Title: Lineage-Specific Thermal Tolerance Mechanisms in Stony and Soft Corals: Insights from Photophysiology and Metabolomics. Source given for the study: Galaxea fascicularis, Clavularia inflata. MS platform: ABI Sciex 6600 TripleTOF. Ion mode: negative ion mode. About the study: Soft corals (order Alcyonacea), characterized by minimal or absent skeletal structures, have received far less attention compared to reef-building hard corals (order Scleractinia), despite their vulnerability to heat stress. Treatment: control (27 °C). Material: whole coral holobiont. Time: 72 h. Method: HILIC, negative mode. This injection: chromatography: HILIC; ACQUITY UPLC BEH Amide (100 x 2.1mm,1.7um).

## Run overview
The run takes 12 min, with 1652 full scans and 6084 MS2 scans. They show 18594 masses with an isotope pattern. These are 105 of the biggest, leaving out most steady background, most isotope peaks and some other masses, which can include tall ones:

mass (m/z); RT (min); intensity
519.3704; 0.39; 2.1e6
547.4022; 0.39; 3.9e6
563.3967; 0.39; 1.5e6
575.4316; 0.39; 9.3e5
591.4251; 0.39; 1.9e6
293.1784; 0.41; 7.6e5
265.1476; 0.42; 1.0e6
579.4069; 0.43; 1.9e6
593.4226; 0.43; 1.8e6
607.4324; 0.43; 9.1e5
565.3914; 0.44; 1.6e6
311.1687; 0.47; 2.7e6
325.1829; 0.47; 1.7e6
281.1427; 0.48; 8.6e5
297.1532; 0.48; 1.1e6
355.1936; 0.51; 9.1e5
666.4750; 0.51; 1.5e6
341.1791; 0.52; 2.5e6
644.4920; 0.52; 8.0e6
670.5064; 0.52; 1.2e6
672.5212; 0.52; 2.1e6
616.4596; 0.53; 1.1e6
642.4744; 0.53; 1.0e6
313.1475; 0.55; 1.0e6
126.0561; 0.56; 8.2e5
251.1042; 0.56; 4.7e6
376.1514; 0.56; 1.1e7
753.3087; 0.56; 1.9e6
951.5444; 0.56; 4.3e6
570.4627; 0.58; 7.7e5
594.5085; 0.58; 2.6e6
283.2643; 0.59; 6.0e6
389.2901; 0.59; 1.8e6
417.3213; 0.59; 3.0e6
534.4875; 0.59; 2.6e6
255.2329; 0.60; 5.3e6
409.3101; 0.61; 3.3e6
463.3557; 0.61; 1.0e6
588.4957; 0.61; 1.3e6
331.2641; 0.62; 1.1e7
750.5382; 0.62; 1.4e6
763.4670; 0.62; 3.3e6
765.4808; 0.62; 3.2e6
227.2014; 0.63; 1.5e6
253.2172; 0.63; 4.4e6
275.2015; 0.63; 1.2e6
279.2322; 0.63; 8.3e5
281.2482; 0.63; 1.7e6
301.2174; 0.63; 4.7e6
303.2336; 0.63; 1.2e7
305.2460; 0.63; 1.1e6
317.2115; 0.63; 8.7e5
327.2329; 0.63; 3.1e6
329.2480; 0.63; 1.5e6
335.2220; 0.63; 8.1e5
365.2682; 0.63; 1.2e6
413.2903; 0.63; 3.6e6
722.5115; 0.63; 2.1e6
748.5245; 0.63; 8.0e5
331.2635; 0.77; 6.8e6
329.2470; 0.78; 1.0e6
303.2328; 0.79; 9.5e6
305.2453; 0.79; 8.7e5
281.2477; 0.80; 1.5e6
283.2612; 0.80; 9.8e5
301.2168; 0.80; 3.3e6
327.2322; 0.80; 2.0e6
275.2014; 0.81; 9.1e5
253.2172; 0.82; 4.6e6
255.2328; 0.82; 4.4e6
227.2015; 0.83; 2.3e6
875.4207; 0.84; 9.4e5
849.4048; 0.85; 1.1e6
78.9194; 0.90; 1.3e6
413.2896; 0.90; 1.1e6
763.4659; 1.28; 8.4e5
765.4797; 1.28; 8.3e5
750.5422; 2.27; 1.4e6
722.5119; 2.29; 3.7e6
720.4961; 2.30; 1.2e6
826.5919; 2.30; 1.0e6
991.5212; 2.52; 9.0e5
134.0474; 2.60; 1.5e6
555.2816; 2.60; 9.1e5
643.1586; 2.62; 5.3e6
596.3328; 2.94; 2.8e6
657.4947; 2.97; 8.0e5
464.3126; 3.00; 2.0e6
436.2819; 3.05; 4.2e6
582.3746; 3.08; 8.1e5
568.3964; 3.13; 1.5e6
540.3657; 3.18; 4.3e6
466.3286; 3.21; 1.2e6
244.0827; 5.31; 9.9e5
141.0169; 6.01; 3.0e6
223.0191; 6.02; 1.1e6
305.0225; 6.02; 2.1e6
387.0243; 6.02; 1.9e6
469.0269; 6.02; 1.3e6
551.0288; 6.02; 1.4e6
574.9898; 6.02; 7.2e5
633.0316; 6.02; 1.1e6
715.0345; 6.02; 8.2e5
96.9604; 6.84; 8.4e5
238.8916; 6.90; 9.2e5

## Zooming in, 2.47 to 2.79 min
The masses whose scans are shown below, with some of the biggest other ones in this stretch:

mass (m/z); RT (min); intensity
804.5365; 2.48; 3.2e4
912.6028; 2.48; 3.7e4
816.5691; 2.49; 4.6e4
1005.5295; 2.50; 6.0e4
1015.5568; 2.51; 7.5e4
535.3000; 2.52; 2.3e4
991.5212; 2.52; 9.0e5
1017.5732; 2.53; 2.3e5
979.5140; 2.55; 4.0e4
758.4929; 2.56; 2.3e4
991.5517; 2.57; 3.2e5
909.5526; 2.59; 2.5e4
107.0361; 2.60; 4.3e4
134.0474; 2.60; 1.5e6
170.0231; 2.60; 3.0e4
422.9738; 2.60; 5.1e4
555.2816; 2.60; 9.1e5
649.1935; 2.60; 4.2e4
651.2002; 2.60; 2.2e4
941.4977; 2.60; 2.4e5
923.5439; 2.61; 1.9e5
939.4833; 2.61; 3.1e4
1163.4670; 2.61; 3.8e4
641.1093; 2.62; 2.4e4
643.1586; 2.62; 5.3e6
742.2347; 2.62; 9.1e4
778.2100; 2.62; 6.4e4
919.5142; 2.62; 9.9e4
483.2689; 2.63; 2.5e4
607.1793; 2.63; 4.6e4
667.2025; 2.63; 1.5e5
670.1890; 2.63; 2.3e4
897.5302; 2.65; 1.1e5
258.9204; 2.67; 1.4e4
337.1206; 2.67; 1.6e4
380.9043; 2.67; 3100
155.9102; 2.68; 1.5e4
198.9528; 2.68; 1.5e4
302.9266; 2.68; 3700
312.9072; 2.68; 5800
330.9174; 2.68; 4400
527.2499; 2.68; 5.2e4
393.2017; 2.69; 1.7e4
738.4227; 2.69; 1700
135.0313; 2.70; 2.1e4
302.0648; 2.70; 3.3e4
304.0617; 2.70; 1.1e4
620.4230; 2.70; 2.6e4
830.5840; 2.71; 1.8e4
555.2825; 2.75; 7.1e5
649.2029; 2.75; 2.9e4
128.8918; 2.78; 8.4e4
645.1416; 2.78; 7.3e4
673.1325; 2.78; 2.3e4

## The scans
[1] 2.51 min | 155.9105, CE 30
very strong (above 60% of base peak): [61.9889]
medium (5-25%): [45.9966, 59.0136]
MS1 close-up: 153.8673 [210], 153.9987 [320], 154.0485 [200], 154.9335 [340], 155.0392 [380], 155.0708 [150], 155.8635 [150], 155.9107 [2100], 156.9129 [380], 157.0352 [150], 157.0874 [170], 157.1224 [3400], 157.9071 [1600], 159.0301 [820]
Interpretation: Likely inorganic or metal-containing ion. A better scan would help confirm this. Confidence 0.78.

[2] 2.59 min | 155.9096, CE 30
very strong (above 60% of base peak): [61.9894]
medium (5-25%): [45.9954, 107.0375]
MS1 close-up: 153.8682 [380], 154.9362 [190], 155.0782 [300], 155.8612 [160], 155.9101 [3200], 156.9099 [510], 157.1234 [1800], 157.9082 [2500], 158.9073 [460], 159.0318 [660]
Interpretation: Likely inorganic or metal-containing ion. A better scan would help confirm this. Confidence 0.76.

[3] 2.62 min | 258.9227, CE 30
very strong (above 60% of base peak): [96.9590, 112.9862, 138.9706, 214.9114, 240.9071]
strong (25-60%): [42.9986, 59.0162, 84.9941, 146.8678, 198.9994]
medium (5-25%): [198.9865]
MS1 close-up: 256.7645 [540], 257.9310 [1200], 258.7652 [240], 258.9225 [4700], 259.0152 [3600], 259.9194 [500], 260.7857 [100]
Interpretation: Likely inorganic or metal-containing ion. A better scan would help confirm this. Confidence 0.78.

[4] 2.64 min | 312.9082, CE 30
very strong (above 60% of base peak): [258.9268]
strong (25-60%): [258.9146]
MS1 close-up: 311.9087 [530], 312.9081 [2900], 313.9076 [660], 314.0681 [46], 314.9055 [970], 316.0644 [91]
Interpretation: Likely inorganic or metal-containing ion. A better scan would help confirm this. Confidence 0.78.

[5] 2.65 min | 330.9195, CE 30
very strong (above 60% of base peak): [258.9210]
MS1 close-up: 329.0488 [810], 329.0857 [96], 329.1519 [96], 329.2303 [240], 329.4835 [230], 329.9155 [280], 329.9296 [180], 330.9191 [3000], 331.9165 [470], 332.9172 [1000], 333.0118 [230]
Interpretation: Likely metal adduct ion. Confidence 0.61.

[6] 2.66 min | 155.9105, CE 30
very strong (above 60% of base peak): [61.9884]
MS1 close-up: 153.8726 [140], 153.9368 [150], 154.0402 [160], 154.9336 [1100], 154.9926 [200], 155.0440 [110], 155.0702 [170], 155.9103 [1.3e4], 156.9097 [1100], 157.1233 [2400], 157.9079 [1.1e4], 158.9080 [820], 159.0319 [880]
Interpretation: Likely inorganic or metal-containing ion. A better scan would help confirm this. Confidence 0.68.

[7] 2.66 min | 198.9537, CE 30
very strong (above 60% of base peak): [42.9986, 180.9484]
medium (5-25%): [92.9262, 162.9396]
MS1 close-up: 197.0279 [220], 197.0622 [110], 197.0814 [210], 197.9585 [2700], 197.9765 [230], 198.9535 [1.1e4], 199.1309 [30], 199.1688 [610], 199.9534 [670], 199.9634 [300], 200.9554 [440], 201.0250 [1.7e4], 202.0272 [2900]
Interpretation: Likely inorganic or metal-containing ion. A better scan would help confirm this. Confidence 0.78.

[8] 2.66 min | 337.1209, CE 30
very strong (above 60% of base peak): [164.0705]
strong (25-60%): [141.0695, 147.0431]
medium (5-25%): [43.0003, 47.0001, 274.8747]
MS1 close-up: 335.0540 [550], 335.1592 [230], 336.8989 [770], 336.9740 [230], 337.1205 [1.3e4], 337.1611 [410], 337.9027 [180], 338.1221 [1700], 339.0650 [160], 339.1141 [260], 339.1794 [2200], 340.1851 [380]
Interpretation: Tentatively N-acetyl-methionyl-phenylalanine, CSCCC(NC(C)=O)C(=O)NC(Cc1ccccc1)C(=O)O or a related isomer (C16H22N2O4S, [M-H]-). Confidence 0.59. Class: Carboxylic acids and derivatives.
Peak assignments: 164.0705: C9H10NO2-

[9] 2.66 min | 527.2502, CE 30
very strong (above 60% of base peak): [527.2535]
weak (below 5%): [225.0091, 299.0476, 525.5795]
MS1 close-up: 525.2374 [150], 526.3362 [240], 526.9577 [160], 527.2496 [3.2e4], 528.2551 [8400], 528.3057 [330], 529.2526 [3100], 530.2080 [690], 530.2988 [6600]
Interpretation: Tentative composition C23H43O11S-. A better scan would help confirm this.

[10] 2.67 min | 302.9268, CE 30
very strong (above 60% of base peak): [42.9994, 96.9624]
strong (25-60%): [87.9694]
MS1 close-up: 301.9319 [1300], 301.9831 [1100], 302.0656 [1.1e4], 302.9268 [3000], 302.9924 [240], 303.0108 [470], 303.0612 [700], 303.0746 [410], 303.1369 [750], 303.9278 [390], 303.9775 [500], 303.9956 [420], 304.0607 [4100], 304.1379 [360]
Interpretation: Likely inorganic or metal-containing ion. Confidence 0.80.

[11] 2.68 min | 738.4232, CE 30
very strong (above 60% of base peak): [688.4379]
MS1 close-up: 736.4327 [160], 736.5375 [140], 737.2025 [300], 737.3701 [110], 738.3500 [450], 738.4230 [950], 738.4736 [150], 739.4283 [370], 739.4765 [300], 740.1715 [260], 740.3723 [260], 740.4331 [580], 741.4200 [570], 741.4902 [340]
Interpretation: Tentative composition C40H66ClNO7P-. A better scan would help confirm this.

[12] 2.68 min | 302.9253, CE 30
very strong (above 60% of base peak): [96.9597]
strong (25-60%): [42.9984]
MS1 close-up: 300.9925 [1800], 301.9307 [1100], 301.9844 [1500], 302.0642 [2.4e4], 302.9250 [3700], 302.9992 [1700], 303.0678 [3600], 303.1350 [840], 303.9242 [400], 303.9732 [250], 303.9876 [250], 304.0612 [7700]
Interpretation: Likely inorganic or metal-containing ion. A better scan would help confirm this. Confidence 0.78. The spectrum may be mixed.

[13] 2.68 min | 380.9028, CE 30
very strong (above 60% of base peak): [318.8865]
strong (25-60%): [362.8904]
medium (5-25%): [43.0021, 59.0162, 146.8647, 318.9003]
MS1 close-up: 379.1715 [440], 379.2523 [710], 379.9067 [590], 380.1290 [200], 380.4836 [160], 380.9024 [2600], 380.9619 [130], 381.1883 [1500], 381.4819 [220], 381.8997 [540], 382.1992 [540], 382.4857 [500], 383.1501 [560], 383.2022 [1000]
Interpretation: Likely inorganic or metal-containing ion. Confidence 0.80.

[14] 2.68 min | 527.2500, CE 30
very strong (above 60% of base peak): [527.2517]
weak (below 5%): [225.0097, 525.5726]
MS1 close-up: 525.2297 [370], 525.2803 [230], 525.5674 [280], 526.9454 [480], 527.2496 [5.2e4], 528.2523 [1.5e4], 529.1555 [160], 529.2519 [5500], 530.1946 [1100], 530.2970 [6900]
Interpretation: Tentative composition C23H43O11S-. A better scan would help confirm this.

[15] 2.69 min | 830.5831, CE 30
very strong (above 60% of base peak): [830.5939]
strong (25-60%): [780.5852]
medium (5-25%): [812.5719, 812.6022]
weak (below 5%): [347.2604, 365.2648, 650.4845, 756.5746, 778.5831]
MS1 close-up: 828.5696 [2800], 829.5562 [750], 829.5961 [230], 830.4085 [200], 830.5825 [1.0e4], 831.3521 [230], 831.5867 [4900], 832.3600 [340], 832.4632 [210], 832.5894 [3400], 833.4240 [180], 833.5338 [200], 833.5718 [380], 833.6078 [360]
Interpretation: Tentative composition C45H83NO10P-. The selected precursor is its M+2 isotope peak.

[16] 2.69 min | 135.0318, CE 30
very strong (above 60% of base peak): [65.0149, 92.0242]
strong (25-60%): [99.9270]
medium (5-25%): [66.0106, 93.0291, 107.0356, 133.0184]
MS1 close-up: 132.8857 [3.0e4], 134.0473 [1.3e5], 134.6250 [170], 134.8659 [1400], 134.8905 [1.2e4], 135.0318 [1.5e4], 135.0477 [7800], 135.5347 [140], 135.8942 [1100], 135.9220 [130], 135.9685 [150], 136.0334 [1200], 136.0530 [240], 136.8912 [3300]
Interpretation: Ion C5H3N4O-, likely [M-H]- of C5H4N4O; structure open. Confidence 0.97. Class: Imidazopyrimidines.
Peak assignments: 65.0149: C3HN2- (C2H2N2O lost); 92.0242: C4H2N3- (HNCO lost); 107.0356: C4H3N4- (CO lost)
Structure candidates for C5H4N4O [M-H]-, most likely first: Hypoxanthine, Oc1ncnc2nc[nH]c12 (25%); Allopurinol, Oc1ncnc2n[nH]cc12 (16%); 2-Hydroxypurine, O=c1ncc2[nH]cnc2[nH]1 (5%); something else (54%)

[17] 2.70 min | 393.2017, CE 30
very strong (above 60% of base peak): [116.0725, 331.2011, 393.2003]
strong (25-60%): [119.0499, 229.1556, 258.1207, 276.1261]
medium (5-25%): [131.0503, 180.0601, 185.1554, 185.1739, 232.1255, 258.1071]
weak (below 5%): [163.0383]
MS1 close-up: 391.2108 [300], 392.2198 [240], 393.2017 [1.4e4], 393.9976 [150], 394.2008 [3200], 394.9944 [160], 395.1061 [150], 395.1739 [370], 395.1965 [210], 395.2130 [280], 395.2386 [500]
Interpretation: Ion C20H29N2O6-, likely [M-H]- of C20H30N2O6; structure open. A better scan would help confirm this. Confidence 0.74.
Peak assignments: 116.0725: C5H10NO2-; 119.0499: C8H7O-; 131.0503: C9H7O-; 185.1554: C11H21O2-; 229.1556: C11H21N2O3-; 258.1207: C11H18N2O5-•; 276.1261: C18H16N2O-•; 331.2011: C19H27N2O3- (CH2O3 lost); 393.2003: C20H29N2O6- precursor

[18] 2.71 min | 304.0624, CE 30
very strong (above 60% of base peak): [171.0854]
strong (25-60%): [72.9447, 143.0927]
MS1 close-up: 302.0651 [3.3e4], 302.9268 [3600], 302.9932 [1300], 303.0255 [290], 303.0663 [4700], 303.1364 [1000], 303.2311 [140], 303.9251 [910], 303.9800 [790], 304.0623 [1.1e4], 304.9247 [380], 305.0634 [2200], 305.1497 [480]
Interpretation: Likely inorganic or metal-containing ion. A better scan would help confirm this. Confidence 0.78.

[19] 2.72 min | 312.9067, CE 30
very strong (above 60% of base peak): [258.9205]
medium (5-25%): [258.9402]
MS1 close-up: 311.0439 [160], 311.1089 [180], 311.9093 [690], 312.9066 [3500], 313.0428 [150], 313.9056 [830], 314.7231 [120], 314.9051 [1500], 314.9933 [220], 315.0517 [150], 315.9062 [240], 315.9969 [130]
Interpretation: Likely inorganic or metal-containing ion. A better scan would help confirm this. Confidence 0.78.

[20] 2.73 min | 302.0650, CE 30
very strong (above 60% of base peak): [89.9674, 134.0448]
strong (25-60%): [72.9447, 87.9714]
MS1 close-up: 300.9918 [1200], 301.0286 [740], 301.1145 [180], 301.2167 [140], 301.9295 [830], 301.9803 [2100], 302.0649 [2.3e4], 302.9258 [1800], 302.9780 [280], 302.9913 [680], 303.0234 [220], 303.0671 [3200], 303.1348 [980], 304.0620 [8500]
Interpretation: Tentative composition C10H13ClN5O4-. Some main peaks are unassigned, so the spectrum may be mixed.

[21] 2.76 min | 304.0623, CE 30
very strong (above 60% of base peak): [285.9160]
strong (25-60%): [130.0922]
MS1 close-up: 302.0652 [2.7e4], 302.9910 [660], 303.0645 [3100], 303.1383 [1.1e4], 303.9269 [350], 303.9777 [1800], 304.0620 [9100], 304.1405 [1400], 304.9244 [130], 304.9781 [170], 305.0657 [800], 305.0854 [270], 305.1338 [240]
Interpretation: Likely inorganic or metal-containing ion. A better scan would help confirm this. Confidence 0.78.

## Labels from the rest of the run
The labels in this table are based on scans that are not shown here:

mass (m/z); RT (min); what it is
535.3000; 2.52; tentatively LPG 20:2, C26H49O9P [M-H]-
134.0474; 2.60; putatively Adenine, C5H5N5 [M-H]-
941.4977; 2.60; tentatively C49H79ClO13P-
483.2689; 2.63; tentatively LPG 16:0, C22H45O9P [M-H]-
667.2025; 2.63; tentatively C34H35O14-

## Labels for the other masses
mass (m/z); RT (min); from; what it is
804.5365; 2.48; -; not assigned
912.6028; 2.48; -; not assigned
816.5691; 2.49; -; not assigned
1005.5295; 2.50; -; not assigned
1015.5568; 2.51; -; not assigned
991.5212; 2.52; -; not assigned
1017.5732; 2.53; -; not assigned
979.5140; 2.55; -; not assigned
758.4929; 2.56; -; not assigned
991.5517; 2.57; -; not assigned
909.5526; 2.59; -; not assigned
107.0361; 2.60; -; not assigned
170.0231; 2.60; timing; probably [M+Cl]- of the molecule that gives 134.0474 (putatively Adenine)
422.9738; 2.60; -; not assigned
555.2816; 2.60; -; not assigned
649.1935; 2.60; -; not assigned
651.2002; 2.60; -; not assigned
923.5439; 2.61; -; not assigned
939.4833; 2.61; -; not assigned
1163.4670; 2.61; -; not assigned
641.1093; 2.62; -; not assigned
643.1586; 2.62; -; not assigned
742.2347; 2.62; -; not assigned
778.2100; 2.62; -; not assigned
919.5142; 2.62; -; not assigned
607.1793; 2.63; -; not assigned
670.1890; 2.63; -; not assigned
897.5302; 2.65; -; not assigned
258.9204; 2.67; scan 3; probably an inorganic or metal-containing ion
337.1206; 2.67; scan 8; tentatively N-acetyl-methionyl-phenylalanine or an isomer, C16H22N2O4S [M-H]-
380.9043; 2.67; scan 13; probably an inorganic or metal-containing ion
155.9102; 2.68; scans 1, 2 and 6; probably an inorganic or metal-containing ion
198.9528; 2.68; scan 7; probably an inorganic or metal-containing ion
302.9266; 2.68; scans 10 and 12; probably an inorganic or metal-containing ion
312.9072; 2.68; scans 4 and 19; probably an inorganic or metal-containing ion
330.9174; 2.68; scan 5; probably a metal adduct ion
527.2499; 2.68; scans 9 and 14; tentatively C23H43O11S-
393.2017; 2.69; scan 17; probably C20H30N2O6 [M-H]-
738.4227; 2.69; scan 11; tentatively C40H66ClNO7P-
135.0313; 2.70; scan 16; probably C5H4N4O [M-H]-
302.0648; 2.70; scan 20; tentatively C10H13ClN5O4- (the spectrum may be mixed)
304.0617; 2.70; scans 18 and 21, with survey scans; probably an isotope peak of 302.0648
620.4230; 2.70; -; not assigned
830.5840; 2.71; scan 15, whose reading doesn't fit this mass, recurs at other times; not assigned (perhaps background, or a peak's tail)
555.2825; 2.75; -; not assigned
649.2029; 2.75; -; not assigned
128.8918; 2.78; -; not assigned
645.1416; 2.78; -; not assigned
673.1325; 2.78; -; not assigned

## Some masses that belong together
- At 2.60 min, 2 masses probably come from one molecule, putatively Adenine (C5H5N5): 134.0474 [M-H]- and 170.0231 [M+Cl]-.